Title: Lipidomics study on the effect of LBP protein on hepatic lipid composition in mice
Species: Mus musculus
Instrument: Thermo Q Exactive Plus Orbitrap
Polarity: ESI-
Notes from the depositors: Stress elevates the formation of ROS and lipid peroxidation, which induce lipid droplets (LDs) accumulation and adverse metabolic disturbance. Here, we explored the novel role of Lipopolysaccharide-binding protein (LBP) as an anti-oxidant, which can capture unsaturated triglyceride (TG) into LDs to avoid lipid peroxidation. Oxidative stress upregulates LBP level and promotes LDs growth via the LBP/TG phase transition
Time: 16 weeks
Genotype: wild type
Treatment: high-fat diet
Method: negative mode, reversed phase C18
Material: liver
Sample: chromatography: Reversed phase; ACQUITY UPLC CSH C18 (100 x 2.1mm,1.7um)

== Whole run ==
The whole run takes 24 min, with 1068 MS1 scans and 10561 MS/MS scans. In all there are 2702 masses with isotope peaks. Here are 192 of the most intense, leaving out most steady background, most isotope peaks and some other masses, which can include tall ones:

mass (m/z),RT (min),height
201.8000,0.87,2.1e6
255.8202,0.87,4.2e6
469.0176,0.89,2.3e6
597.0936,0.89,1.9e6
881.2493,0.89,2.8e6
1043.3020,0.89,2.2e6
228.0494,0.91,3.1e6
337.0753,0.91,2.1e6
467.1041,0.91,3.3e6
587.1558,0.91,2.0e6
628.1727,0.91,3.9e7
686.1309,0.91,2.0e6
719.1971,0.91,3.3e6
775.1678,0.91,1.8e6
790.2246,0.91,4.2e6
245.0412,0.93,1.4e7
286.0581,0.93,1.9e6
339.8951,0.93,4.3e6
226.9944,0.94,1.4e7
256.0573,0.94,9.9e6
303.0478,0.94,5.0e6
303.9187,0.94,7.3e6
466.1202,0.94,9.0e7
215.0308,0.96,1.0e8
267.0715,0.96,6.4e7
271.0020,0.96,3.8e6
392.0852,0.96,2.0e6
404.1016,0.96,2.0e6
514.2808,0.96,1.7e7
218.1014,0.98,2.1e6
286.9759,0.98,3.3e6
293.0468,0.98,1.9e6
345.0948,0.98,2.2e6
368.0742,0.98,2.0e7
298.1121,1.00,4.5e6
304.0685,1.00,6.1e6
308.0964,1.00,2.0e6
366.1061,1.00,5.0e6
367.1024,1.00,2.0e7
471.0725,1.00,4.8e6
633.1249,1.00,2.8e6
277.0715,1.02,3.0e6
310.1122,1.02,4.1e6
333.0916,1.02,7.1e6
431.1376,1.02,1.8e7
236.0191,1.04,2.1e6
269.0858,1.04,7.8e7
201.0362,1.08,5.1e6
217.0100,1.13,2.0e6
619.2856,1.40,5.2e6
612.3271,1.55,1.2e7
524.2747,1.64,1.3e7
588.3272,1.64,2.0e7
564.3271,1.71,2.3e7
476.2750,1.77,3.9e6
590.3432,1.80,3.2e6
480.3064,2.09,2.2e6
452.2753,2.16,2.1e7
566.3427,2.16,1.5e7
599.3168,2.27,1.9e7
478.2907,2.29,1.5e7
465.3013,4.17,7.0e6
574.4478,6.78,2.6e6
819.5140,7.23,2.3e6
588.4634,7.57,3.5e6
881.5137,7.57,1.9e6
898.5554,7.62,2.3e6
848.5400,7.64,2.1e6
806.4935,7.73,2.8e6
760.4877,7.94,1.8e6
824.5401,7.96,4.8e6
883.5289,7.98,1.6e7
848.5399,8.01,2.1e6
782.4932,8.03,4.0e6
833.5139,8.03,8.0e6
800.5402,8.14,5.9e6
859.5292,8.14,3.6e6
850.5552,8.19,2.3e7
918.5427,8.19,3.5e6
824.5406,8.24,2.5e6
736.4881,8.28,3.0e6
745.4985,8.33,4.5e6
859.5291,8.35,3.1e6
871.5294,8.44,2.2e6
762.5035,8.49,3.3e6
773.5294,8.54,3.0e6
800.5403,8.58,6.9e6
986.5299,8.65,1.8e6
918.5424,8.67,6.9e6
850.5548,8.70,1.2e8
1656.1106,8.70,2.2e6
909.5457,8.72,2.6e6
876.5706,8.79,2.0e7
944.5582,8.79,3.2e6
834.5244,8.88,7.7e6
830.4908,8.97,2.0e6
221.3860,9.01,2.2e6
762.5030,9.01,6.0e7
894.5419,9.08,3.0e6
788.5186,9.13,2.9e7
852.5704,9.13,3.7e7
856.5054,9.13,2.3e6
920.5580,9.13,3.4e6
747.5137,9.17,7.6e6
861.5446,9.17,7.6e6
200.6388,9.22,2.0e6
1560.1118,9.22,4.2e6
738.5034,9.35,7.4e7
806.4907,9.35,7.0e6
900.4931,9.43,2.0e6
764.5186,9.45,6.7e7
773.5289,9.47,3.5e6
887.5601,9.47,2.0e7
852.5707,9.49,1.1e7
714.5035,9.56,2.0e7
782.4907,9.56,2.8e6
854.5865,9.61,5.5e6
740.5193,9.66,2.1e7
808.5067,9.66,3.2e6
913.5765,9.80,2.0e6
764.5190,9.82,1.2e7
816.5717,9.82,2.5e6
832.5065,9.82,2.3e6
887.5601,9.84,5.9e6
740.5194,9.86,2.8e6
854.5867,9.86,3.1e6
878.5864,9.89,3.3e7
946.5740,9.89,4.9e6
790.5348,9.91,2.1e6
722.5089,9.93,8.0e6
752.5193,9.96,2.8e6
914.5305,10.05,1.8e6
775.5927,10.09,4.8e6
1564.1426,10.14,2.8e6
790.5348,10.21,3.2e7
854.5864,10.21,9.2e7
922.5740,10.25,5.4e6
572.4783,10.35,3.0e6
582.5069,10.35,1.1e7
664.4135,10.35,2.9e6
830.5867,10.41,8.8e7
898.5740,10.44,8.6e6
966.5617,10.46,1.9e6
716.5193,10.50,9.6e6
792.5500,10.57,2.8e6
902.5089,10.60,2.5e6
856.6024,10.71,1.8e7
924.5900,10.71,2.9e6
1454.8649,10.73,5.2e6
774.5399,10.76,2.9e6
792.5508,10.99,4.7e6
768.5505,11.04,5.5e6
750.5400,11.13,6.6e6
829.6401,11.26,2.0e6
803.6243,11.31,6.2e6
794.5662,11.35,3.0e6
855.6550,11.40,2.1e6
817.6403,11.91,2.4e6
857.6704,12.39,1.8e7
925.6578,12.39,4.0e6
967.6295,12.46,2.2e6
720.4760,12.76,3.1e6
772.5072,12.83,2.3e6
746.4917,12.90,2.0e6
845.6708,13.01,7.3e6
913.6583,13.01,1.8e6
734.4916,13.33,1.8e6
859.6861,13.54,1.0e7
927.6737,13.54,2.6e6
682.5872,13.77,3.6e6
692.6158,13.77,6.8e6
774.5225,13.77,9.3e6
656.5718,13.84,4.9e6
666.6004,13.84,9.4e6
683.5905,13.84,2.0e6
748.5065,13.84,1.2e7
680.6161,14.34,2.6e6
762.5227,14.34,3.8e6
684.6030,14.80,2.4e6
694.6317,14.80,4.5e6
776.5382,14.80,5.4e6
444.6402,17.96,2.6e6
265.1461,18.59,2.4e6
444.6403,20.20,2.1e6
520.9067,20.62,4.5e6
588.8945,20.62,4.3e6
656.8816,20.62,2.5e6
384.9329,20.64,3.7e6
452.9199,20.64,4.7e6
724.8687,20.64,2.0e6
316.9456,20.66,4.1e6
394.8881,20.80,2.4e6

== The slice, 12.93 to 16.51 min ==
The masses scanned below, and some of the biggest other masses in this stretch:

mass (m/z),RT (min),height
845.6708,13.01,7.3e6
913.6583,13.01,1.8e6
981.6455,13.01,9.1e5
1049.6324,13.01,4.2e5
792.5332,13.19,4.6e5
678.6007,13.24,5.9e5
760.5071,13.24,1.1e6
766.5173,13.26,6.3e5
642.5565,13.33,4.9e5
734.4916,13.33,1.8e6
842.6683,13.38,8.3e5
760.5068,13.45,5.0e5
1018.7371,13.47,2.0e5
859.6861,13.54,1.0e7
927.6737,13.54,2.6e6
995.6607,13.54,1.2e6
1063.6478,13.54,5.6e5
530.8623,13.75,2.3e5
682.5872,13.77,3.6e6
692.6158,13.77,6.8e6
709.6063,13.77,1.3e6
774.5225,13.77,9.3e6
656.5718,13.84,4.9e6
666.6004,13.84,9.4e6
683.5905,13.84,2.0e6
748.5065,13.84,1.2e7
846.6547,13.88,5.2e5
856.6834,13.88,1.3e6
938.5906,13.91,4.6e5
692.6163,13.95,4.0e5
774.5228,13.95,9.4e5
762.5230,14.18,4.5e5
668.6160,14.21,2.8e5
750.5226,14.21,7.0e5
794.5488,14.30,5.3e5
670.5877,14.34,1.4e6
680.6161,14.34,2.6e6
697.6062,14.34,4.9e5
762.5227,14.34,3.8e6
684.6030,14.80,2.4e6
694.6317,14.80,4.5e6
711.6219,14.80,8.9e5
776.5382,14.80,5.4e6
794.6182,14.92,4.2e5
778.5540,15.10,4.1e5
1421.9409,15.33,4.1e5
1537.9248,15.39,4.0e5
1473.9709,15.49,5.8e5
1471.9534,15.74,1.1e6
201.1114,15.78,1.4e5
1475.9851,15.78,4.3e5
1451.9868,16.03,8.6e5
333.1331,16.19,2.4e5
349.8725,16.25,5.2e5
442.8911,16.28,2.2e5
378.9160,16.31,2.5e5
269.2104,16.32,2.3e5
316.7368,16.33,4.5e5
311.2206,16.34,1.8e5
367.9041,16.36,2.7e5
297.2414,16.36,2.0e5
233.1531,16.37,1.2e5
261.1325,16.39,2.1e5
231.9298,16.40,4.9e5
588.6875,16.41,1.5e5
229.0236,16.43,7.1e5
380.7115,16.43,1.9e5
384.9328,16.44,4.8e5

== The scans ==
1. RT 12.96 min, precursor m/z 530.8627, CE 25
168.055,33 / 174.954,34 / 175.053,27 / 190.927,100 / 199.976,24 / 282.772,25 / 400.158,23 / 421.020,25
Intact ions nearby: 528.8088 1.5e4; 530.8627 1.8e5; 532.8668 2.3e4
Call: Reads as inorganic or metal-containing ion. This scan alone may not settle the call. Estimated probability 0.78.

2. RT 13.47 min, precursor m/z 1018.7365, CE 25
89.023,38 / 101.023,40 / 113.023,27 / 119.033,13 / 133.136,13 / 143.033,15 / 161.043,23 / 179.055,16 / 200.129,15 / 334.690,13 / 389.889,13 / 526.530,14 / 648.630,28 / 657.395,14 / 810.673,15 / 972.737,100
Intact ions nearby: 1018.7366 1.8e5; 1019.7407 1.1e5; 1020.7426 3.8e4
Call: Ion formula C55H104NO15-; adduct and structure open.

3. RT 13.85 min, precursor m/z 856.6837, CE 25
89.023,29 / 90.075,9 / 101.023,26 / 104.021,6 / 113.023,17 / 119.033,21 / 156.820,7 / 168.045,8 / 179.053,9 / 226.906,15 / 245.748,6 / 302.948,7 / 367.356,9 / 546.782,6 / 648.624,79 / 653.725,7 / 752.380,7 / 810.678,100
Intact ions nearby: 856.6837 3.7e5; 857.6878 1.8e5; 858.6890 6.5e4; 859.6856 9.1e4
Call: Ion formula C49H94NO10-; adduct and structure open. Estimated probability 0.99.

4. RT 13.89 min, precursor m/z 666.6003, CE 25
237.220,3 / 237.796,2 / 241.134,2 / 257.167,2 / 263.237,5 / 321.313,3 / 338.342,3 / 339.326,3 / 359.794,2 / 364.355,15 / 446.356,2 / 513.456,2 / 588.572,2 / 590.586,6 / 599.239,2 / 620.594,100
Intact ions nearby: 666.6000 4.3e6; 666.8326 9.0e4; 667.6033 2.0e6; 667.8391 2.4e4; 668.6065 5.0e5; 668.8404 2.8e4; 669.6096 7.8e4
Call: Ion formula C41H80NO5-; adduct and structure open. Estimated probability 1.00.

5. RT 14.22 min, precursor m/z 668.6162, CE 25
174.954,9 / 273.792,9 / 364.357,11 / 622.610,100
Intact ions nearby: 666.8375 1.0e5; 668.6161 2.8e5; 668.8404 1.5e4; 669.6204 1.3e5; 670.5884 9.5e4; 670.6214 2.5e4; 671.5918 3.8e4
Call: Ion formula C41H82NO5-; adduct and structure open. Estimated probability 0.99. Class: Sphingolipids.

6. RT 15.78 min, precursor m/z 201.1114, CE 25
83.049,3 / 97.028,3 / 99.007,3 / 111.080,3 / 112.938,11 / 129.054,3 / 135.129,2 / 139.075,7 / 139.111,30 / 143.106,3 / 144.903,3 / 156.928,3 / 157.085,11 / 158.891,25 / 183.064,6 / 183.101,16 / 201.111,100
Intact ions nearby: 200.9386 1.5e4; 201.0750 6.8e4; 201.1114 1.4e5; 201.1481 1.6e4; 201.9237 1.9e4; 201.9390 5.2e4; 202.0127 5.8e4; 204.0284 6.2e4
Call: Ion formula C10H17O4-; adduct and structure open. Estimated probability 0.92. Class: Fatty Acyls.

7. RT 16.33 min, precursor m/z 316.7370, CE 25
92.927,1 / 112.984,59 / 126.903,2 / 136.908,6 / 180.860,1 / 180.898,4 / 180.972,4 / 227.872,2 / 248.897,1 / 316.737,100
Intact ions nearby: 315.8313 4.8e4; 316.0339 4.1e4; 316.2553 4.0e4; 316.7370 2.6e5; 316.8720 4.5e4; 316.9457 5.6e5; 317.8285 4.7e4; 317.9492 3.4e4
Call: Reads as inorganic or metal-containing ion. Estimated probability 0.80. The spectrum may be mixed.

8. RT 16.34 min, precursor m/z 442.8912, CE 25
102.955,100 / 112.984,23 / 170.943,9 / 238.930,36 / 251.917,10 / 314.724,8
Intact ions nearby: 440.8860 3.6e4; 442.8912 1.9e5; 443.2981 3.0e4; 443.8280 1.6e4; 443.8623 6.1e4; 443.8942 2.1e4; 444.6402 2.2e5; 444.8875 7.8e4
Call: Reads as inorganic or metal-containing ion. Estimated probability 0.80.

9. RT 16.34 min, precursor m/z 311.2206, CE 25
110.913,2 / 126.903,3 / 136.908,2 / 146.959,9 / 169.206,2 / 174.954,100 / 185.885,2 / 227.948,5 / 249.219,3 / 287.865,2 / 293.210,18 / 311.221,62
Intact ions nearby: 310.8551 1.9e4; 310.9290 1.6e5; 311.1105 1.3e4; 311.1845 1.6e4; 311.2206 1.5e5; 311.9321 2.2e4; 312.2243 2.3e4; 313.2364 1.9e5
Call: Tentative composition C18H31O4-. Much of the strong signal is not assigned to this ion. The spectrum may be mixed.

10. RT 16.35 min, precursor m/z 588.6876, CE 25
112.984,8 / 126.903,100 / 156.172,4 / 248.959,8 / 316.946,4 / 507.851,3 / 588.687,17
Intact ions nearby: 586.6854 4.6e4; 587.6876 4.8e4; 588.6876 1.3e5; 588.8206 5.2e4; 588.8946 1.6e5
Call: Reads as inorganic or metal-containing ion. Estimated probability 0.80. The spectrum may be mixed.

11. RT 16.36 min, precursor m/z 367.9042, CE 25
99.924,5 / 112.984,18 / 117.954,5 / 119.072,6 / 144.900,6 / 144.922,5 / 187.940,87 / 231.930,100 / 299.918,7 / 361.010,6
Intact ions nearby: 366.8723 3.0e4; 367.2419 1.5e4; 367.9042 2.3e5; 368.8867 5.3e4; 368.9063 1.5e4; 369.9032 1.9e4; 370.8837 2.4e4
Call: Reads as inorganic or metal-containing ion. Estimated probability 0.80.

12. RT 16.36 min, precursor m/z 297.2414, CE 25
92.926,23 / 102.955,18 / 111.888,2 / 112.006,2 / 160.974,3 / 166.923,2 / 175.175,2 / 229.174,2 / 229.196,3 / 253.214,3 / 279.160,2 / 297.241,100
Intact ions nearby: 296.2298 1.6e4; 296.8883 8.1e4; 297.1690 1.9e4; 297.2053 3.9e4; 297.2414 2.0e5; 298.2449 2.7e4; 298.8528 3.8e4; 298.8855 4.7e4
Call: Reads as inorganic or metal-containing ion. Estimated probability 0.80.

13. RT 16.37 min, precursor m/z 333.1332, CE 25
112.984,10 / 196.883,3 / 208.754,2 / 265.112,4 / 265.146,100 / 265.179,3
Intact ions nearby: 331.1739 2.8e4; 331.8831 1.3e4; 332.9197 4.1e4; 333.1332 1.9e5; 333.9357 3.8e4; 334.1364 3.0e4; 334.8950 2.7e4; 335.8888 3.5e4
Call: Tentative composition C13H26NaO6S-. Another ion of the same compound would help confirm this. Estimated probability 0.62.

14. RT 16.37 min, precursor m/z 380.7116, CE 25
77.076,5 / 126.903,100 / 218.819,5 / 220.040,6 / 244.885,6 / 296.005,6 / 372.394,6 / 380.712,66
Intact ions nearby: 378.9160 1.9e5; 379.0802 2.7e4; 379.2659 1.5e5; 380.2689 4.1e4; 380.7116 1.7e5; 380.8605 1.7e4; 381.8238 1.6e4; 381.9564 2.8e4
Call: Reads as inorganic or metal-containing ion. Estimated probability 0.65.

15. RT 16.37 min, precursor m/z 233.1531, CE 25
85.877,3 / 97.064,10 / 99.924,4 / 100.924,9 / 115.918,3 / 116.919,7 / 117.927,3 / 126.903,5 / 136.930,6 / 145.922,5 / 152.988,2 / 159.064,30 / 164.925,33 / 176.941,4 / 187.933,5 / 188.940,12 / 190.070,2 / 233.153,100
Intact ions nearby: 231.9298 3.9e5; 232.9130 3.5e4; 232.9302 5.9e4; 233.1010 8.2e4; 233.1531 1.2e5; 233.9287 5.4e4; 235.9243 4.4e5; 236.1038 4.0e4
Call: Tentative composition C15H21O2-. Another ion of the same compound would help confirm this. The spectrum may be mixed.

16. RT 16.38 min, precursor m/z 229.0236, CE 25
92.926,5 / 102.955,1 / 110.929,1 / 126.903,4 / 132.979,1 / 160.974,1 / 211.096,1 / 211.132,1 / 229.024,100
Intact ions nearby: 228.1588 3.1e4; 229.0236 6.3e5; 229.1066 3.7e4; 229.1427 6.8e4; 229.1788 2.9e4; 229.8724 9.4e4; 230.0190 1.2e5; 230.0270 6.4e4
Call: Reads as inorganic or metal-containing ion. Estimated probability 0.80.

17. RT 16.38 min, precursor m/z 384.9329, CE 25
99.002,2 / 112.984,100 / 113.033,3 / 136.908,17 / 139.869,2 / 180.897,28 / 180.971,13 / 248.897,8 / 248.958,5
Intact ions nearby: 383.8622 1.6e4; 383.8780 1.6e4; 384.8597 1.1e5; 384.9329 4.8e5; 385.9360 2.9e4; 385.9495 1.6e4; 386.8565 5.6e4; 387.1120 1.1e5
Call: Reads as inorganic or metal-containing ion. Estimated probability 0.80.

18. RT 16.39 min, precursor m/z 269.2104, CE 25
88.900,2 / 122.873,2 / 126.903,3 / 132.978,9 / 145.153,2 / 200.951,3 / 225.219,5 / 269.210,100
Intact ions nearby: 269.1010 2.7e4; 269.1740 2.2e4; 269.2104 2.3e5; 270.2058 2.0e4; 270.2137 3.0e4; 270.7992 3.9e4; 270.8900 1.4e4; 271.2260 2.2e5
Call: Tentative composition C16H29O3-. This scan alone may not settle the call.

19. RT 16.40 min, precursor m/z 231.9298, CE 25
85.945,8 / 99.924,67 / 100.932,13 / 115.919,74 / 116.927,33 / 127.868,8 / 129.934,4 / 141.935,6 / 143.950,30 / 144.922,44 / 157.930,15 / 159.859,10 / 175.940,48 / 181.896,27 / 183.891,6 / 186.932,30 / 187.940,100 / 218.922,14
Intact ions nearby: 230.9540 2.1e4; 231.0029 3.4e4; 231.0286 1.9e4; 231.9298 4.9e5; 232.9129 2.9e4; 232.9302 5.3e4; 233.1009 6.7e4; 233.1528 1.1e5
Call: Reads as inorganic or metal-containing ion. Estimated probability 0.80.

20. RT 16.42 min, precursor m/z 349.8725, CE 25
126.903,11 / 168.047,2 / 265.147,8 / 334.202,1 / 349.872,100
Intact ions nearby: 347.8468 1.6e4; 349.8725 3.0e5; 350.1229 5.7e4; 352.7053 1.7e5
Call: Reads as inorganic or metal-containing ion. This scan alone may not settle the call. Estimated probability 0.78.

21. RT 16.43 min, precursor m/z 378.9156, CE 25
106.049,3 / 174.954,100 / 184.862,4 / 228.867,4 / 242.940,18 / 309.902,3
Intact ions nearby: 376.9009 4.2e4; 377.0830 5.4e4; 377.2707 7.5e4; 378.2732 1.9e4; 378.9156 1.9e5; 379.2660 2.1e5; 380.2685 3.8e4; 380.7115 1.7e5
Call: Reads as inorganic or metal-containing ion. This scan alone may not settle the call. Estimated probability 0.78. The spectrum may be mixed.

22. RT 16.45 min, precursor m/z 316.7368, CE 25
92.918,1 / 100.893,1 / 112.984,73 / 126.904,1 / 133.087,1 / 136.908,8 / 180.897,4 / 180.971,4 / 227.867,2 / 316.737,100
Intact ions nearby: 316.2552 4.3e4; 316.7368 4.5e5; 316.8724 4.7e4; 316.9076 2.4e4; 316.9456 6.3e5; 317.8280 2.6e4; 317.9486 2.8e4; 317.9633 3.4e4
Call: Reads as inorganic or metal-containing ion. Estimated probability 0.80. The spectrum may be mixed.

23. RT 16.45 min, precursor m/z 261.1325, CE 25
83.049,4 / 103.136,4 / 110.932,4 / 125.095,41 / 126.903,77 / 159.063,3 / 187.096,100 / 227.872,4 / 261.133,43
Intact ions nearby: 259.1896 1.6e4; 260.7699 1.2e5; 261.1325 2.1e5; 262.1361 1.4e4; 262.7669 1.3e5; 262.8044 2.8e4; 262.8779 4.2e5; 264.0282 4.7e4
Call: Tentative composition C12H21O6-. This scan alone may not settle the call. Estimated probability 0.83.

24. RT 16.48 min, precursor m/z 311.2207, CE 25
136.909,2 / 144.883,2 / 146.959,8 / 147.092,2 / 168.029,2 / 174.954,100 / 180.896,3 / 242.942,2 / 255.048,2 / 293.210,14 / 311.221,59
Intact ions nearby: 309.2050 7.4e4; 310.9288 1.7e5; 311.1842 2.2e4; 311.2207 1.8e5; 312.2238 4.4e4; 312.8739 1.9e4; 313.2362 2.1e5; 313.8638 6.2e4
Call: Tentative composition C18H31O4-. Much of the strong signal is not assigned to this ion. The spectrum may be mixed.

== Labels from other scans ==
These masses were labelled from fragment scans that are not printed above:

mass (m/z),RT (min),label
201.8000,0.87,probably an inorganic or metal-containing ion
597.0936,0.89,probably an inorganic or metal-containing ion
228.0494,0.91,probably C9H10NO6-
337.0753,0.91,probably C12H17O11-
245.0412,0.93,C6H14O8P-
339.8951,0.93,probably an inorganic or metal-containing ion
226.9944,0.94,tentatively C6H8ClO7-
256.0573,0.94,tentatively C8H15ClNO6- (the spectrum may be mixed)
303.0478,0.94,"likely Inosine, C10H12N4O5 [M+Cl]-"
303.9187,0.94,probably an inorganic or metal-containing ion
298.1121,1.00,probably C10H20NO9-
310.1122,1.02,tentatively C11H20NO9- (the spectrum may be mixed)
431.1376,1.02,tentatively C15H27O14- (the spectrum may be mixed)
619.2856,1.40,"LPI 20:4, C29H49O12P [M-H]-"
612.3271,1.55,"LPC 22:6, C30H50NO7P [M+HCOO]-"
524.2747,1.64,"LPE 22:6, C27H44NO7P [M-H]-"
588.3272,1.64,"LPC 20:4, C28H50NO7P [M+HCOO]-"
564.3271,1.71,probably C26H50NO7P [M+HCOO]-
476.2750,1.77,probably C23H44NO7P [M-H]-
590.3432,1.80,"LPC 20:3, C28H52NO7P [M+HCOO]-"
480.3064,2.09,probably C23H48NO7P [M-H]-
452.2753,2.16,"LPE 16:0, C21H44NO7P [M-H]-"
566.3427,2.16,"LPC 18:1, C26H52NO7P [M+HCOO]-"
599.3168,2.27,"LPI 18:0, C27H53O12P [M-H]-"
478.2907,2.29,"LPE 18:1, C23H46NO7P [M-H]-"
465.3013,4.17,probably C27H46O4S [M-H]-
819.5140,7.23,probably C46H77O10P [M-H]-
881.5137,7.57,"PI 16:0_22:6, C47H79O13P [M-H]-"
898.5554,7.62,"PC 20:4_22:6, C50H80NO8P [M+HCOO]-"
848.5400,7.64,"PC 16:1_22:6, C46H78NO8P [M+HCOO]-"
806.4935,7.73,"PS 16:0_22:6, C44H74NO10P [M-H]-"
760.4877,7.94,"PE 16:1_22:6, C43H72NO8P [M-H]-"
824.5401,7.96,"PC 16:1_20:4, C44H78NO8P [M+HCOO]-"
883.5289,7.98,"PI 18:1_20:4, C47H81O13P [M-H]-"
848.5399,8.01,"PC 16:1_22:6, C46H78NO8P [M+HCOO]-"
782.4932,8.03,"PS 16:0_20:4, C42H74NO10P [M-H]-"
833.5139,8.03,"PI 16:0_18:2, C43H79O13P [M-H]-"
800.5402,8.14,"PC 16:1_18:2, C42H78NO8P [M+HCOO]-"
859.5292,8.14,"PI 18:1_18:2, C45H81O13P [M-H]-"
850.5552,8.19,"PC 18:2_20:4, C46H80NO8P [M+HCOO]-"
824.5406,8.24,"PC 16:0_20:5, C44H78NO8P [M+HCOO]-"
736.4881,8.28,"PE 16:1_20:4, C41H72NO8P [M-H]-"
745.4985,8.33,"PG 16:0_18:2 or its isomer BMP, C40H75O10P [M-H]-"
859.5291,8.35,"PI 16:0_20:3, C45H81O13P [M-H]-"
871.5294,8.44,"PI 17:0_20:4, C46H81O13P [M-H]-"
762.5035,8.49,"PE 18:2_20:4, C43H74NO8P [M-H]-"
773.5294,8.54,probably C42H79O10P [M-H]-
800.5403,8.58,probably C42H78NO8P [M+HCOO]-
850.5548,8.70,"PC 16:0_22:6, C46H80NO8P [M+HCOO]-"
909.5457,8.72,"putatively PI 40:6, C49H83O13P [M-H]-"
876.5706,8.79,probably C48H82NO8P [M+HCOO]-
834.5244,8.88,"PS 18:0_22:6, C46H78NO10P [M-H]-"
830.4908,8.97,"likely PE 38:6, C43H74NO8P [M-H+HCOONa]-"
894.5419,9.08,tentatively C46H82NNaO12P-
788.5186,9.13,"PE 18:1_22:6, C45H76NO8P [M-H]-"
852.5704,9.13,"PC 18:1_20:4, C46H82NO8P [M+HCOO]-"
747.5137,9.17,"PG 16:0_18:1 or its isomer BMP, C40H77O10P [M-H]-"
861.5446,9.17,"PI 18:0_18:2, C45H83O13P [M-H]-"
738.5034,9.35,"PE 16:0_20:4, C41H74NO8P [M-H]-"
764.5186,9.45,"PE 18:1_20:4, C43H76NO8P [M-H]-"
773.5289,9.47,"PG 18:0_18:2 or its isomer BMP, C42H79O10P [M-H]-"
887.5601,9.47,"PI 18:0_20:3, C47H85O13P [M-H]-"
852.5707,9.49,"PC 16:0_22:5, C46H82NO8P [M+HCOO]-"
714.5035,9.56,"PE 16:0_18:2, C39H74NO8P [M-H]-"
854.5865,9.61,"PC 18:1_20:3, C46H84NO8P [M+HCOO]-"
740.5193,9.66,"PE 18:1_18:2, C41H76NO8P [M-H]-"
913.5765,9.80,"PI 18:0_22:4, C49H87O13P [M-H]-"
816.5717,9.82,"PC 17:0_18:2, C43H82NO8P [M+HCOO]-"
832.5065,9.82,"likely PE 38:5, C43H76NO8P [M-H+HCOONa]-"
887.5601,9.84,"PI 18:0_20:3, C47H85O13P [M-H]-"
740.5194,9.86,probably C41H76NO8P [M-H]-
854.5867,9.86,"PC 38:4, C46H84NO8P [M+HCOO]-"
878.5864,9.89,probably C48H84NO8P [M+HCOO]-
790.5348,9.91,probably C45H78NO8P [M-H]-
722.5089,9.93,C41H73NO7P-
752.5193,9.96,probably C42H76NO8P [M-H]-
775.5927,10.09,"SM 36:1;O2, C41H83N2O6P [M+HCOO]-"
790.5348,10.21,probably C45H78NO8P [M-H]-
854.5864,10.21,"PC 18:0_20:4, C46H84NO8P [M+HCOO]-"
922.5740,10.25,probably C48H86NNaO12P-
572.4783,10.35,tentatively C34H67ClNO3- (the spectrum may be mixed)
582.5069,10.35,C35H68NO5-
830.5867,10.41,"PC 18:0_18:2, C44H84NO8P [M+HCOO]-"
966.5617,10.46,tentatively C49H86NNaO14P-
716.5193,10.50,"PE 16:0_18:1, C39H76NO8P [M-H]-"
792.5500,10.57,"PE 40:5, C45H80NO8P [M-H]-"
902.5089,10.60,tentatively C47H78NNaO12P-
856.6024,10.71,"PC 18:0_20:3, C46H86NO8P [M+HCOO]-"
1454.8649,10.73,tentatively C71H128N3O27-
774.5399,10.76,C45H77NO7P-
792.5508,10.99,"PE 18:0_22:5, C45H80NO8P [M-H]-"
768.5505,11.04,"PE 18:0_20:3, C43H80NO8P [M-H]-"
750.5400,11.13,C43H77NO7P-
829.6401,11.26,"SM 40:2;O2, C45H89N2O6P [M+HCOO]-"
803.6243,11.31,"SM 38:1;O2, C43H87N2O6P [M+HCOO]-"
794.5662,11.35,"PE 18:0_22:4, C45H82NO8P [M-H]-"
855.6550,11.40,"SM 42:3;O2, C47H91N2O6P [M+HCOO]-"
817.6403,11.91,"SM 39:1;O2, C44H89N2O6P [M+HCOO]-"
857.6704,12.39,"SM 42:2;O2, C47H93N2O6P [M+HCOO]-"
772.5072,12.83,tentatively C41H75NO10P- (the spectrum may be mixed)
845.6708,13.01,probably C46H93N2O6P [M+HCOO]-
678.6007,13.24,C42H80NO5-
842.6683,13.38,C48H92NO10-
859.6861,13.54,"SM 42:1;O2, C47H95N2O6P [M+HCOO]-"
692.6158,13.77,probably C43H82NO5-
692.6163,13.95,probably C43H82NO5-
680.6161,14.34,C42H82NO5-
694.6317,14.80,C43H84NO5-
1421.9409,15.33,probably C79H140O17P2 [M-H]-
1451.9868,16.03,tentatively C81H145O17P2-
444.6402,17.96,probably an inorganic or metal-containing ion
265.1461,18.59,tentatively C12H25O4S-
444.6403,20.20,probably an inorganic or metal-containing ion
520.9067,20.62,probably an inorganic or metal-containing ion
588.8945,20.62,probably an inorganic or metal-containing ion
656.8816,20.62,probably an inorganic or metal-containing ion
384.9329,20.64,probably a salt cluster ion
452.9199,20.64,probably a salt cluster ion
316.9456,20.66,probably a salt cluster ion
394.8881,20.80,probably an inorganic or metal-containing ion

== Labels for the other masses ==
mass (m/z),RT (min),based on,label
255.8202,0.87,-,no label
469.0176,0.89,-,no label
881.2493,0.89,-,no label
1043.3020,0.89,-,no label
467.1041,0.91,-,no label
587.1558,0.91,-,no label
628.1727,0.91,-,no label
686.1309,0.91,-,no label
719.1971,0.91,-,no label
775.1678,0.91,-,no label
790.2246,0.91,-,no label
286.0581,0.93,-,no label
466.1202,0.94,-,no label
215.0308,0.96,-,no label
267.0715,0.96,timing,probably [M-H]- of the molecule that gives 303.0478 (likely Inosine)
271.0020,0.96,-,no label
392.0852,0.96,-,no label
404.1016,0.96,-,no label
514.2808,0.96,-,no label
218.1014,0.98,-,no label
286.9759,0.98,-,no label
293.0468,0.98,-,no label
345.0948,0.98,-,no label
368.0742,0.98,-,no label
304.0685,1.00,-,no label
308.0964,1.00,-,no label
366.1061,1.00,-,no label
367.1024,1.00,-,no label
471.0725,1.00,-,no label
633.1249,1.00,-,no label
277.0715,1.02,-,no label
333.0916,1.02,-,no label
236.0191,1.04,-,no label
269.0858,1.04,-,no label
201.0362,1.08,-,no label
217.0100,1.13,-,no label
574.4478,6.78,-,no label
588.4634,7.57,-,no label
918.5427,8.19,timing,probably [M+HCOO+HCOONa]- of the molecule that gives 850.5552 (PC 18:2_20:4)
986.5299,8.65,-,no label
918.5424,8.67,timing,probably [M+HCOO+HCOONa]- of the molecule that gives 850.5548 (PC 16:0_22:6)
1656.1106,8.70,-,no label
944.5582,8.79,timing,probably [M+HCOO+HCOONa]- of the molecule that gives 876.5706 (C48H82NO8P)
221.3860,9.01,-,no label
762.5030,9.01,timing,probably [M-H]- of the molecule that gives 830.4908 (likely PE 38:6)
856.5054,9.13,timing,probably [M-H+HCOONa]- of the molecule that gives 788.5186 (PE 18:1_22:6)
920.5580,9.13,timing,probably [M+HCOO+HCOONa]- of the molecule that gives 852.5704 (PC 18:1_20:4)
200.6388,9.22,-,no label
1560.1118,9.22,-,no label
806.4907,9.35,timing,probably [M-H+HCOONa]- of the molecule that gives 738.5034 (PE 16:0_20:4)
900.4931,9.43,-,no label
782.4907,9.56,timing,probably [M-H+HCOONa]- of the molecule that gives 714.5035 (PE 16:0_18:2)
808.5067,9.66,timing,probably [M-H+HCOONa]- of the molecule that gives 740.5193 (PE 18:1_18:2)
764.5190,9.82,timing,probably [M-H]- of the molecule that gives 832.5065 (likely PE 38:5)
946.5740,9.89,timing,probably [M+HCOO+HCOONa]- of the molecule that gives 878.5864 (C48H84NO8P)
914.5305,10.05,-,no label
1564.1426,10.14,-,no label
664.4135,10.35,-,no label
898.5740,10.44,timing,probably [M+HCOO+HCOONa]- of the molecule that gives 830.5867 (PC 18:0_18:2)
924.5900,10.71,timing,probably [M+HCOO+HCOONa]- of the molecule that gives 856.6024 (PC 18:0_20:3)
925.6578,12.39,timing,probably [M+HCOO+HCOONa]- of the molecule that gives 857.6704 (SM 42:2;O2)
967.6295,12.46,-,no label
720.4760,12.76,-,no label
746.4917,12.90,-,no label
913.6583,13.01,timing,probably [M+HCOO+HCOONa]- of the molecule that gives 845.6708 (C46H93N2O6P)
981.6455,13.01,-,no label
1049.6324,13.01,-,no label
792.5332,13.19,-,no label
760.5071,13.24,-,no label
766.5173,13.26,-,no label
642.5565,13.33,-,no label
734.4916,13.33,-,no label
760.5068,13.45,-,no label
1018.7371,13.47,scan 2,probably C55H104NO15-
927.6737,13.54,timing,probably [M+HCOO+HCOONa]- of the molecule that gives 859.6861 (SM 42:1;O2)
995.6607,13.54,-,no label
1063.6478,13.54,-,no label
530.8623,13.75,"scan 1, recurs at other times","probably an inorganic or metal-containing ion (perhaps background, or a peak's tail)"
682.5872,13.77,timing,probably [M+Cl]- of the molecule that gives 692.6158 (C42H81NO3)
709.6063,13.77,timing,probably [M+NO3]- of the molecule that gives 692.6158 (C42H81NO3)
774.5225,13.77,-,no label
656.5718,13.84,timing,probably [M+Cl]- of the molecule that gives 666.6004 (C40H79NO3)
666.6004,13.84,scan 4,"C41H80NO5-, which with 656.5718 and 683.5905 fits [M+HCOO]- of C40H79NO3"
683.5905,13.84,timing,probably [M+NO3]- of the molecule that gives 666.6004 (C40H79NO3)
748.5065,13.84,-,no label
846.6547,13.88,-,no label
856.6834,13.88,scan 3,C49H94NO10-
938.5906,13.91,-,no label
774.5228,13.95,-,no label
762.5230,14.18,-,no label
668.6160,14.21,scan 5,C41H82NO5-
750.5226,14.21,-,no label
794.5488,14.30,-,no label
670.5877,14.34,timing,probably [M+Cl]- of the molecule that gives 680.6161 (C41H81NO3)
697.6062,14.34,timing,probably [M+NO3]- of the molecule that gives 680.6161 (C41H81NO3)
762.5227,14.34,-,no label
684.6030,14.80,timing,probably [M+Cl]- of the molecule that gives 694.6317 (C42H83NO3)
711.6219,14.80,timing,probably [M+NO3]- of the molecule that gives 694.6317 (C42H83NO3)
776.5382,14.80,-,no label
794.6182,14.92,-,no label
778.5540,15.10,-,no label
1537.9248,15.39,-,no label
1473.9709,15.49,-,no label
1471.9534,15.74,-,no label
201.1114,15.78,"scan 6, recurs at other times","C10H17O4- (perhaps background, or a peak's tail)"
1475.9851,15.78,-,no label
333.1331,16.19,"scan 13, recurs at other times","tentatively C13H26NaO6S- (perhaps background, or a peak's tail)"
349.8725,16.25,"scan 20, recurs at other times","probably an inorganic or metal-containing ion (perhaps background, or a peak's tail)"
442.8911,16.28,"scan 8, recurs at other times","probably an inorganic or metal-containing ion (perhaps background, or a peak's tail)"
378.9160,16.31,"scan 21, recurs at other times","probably an inorganic or metal-containing ion (perhaps background, or a peak's tail)"
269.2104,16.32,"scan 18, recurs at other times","tentatively C16H29O3- (perhaps background, or a peak's tail)"
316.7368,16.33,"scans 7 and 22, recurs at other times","probably an inorganic or metal-containing ion (perhaps background, or a peak's tail)"
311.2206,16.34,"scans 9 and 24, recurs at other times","tentatively C18H31O4- (the spectrum may be mixed) (perhaps background, or a peak's tail)"
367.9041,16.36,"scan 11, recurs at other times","probably an inorganic or metal-containing ion (perhaps background, or a peak's tail)"
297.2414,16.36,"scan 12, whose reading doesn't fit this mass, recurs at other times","no label (perhaps background, or a peak's tail)"
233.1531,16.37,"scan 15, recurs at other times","tentatively C15H21O2- (the spectrum may be mixed) (perhaps background, or a peak's tail)"
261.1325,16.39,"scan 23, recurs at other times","tentatively C12H21O6- (perhaps background, or a peak's tail)"
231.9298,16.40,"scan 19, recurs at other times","probably an inorganic or metal-containing ion (perhaps background, or a peak's tail)"
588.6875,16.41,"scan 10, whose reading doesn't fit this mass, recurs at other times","no label (perhaps background, or a peak's tail)"
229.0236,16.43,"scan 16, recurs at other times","probably an inorganic or metal-containing ion (perhaps background, or a peak's tail)"
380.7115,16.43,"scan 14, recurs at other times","probably an inorganic or metal-containing ion (perhaps background, or a peak's tail)"
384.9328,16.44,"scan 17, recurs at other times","probably an inorganic or metal-containing ion (perhaps background, or a peak's tail)"
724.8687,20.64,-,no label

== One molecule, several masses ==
- At 0.94 min, 2 masses probably come from one molecule, likely Inosine (C10H12N4O5): 303.0478 [M+Cl]- and 267.0715 [M-H]-.
- At 8.19 min, 2 masses probably come from one molecule, PC 18:2_20:4 (C46H80NO8P): 850.5552 [M+HCOO]- and 918.5427 [M+HCOO+HCOONa]-.
- At 8.70 min, 2 masses probably come from one molecule, PC 16:0_22:6 (C46H80NO8P): 850.5548 [M+HCOO]- and 918.5424 [M+HCOO+HCOONa]-.
- At 8.79 min, 2 masses probably come from one molecule, C48H82NO8P: 876.5706 [M+HCOO]- and 944.5582 [M+HCOO+HCOONa]-.
- At 8.97 min, 2 masses probably come from one molecule, likely PE 38:6 (C43H74NO8P): 830.4908 [M-H+HCOONa]- and 762.5030 [M-H]-.
- At 9.13 min, 2 masses probably come from one molecule, PC 18:1_20:4 (C46H82NO8P): 852.5704 [M+HCOO]- and 920.5580 [M+HCOO+HCOONa]-.
- At 9.13 min, 2 masses probably come from one molecule, PE 18:1_22:6 (C45H76NO8P): 788.5186 [M-H]- and 856.5054 [M-H+HCOONa]-.
- At 9.35 min, 2 masses probably come from one molecule, PE 16:0_20:4 (C41H74NO8P): 738.5034 [M-H]- and 806.4907 [M-H+HCOONa]-.
- At 9.56 min, 2 masses probably come from one molecule, PE 16:0_18:2 (C39H74NO8P): 714.5035 [M-H]- and 782.4907 [M-H+HCOONa]-.
- At 9.66 min, 2 masses probably come from one molecule, PE 18:1_18:2 (C41H76NO8P): 740.5193 [M-H]- and 808.5067 [M-H+HCOONa]-.
- At 9.82 min, 2 masses probably come from one molecule, likely PE 38:5 (C43H76NO8P): 832.5065 [M-H+HCOONa]- and 764.5190 [M-H]-.
- At 9.89 min, 2 masses probably come from one molecule, C48H84NO8P: 878.5864 [M+HCOO]- and 946.5740 [M+HCOO+HCOONa]-.
- At 10.41 min, 2 masses probably come from one molecule, PC 18:0_18:2 (C44H84NO8P): 830.5867 [M+HCOO]- and 898.5740 [M+HCOO+HCOONa]-.
- At 10.71 min, 2 masses probably come from one molecule, PC 18:0_20:3 (C46H86NO8P): 856.6024 [M+HCOO]- and 924.5900 [M+HCOO+HCOONa]-.
- At 12.39 min, 2 masses probably come from one molecule, SM 42:2;O2 (C47H93N2O6P): 857.6704 [M+HCOO]- and 925.6578 [M+HCOO+HCOONa]-.
- At 13.01 min, 2 masses probably come from one molecule, C46H93N2O6P: 845.6708 [M+HCOO]- and 913.6583 [M+HCOO+HCOONa]-.
- At 13.54 min, 2 masses probably come from one molecule, SM 42:1;O2 (C47H95N2O6P): 859.6861 [M+HCOO]- and 927.6737 [M+HCOO+HCOONa]-.
- At 13.77 min, 3 masses probably come from one molecule, C42H81NO3: 692.6158 [M+HCOO]-, 682.5872 [M+Cl]- and 709.6063 [M+NO3]-.
- At 13.84 min, 3 masses probably come from one molecule, C40H79NO3: 666.6004 [M+HCOO]-, 656.5718 [M+Cl]- and 683.5905 [M+NO3]-.
- At 14.34 min, 3 masses probably come from one molecule, C41H81NO3: 680.6161 [M+HCOO]-, 670.5877 [M+Cl]- and 697.6062 [M+NO3]-.
- At 14.80 min, 3 masses probably come from one molecule, C42H83NO3: 694.6317 [M+HCOO]-, 684.6030 [M+Cl]- and 711.6219 [M+NO3]-.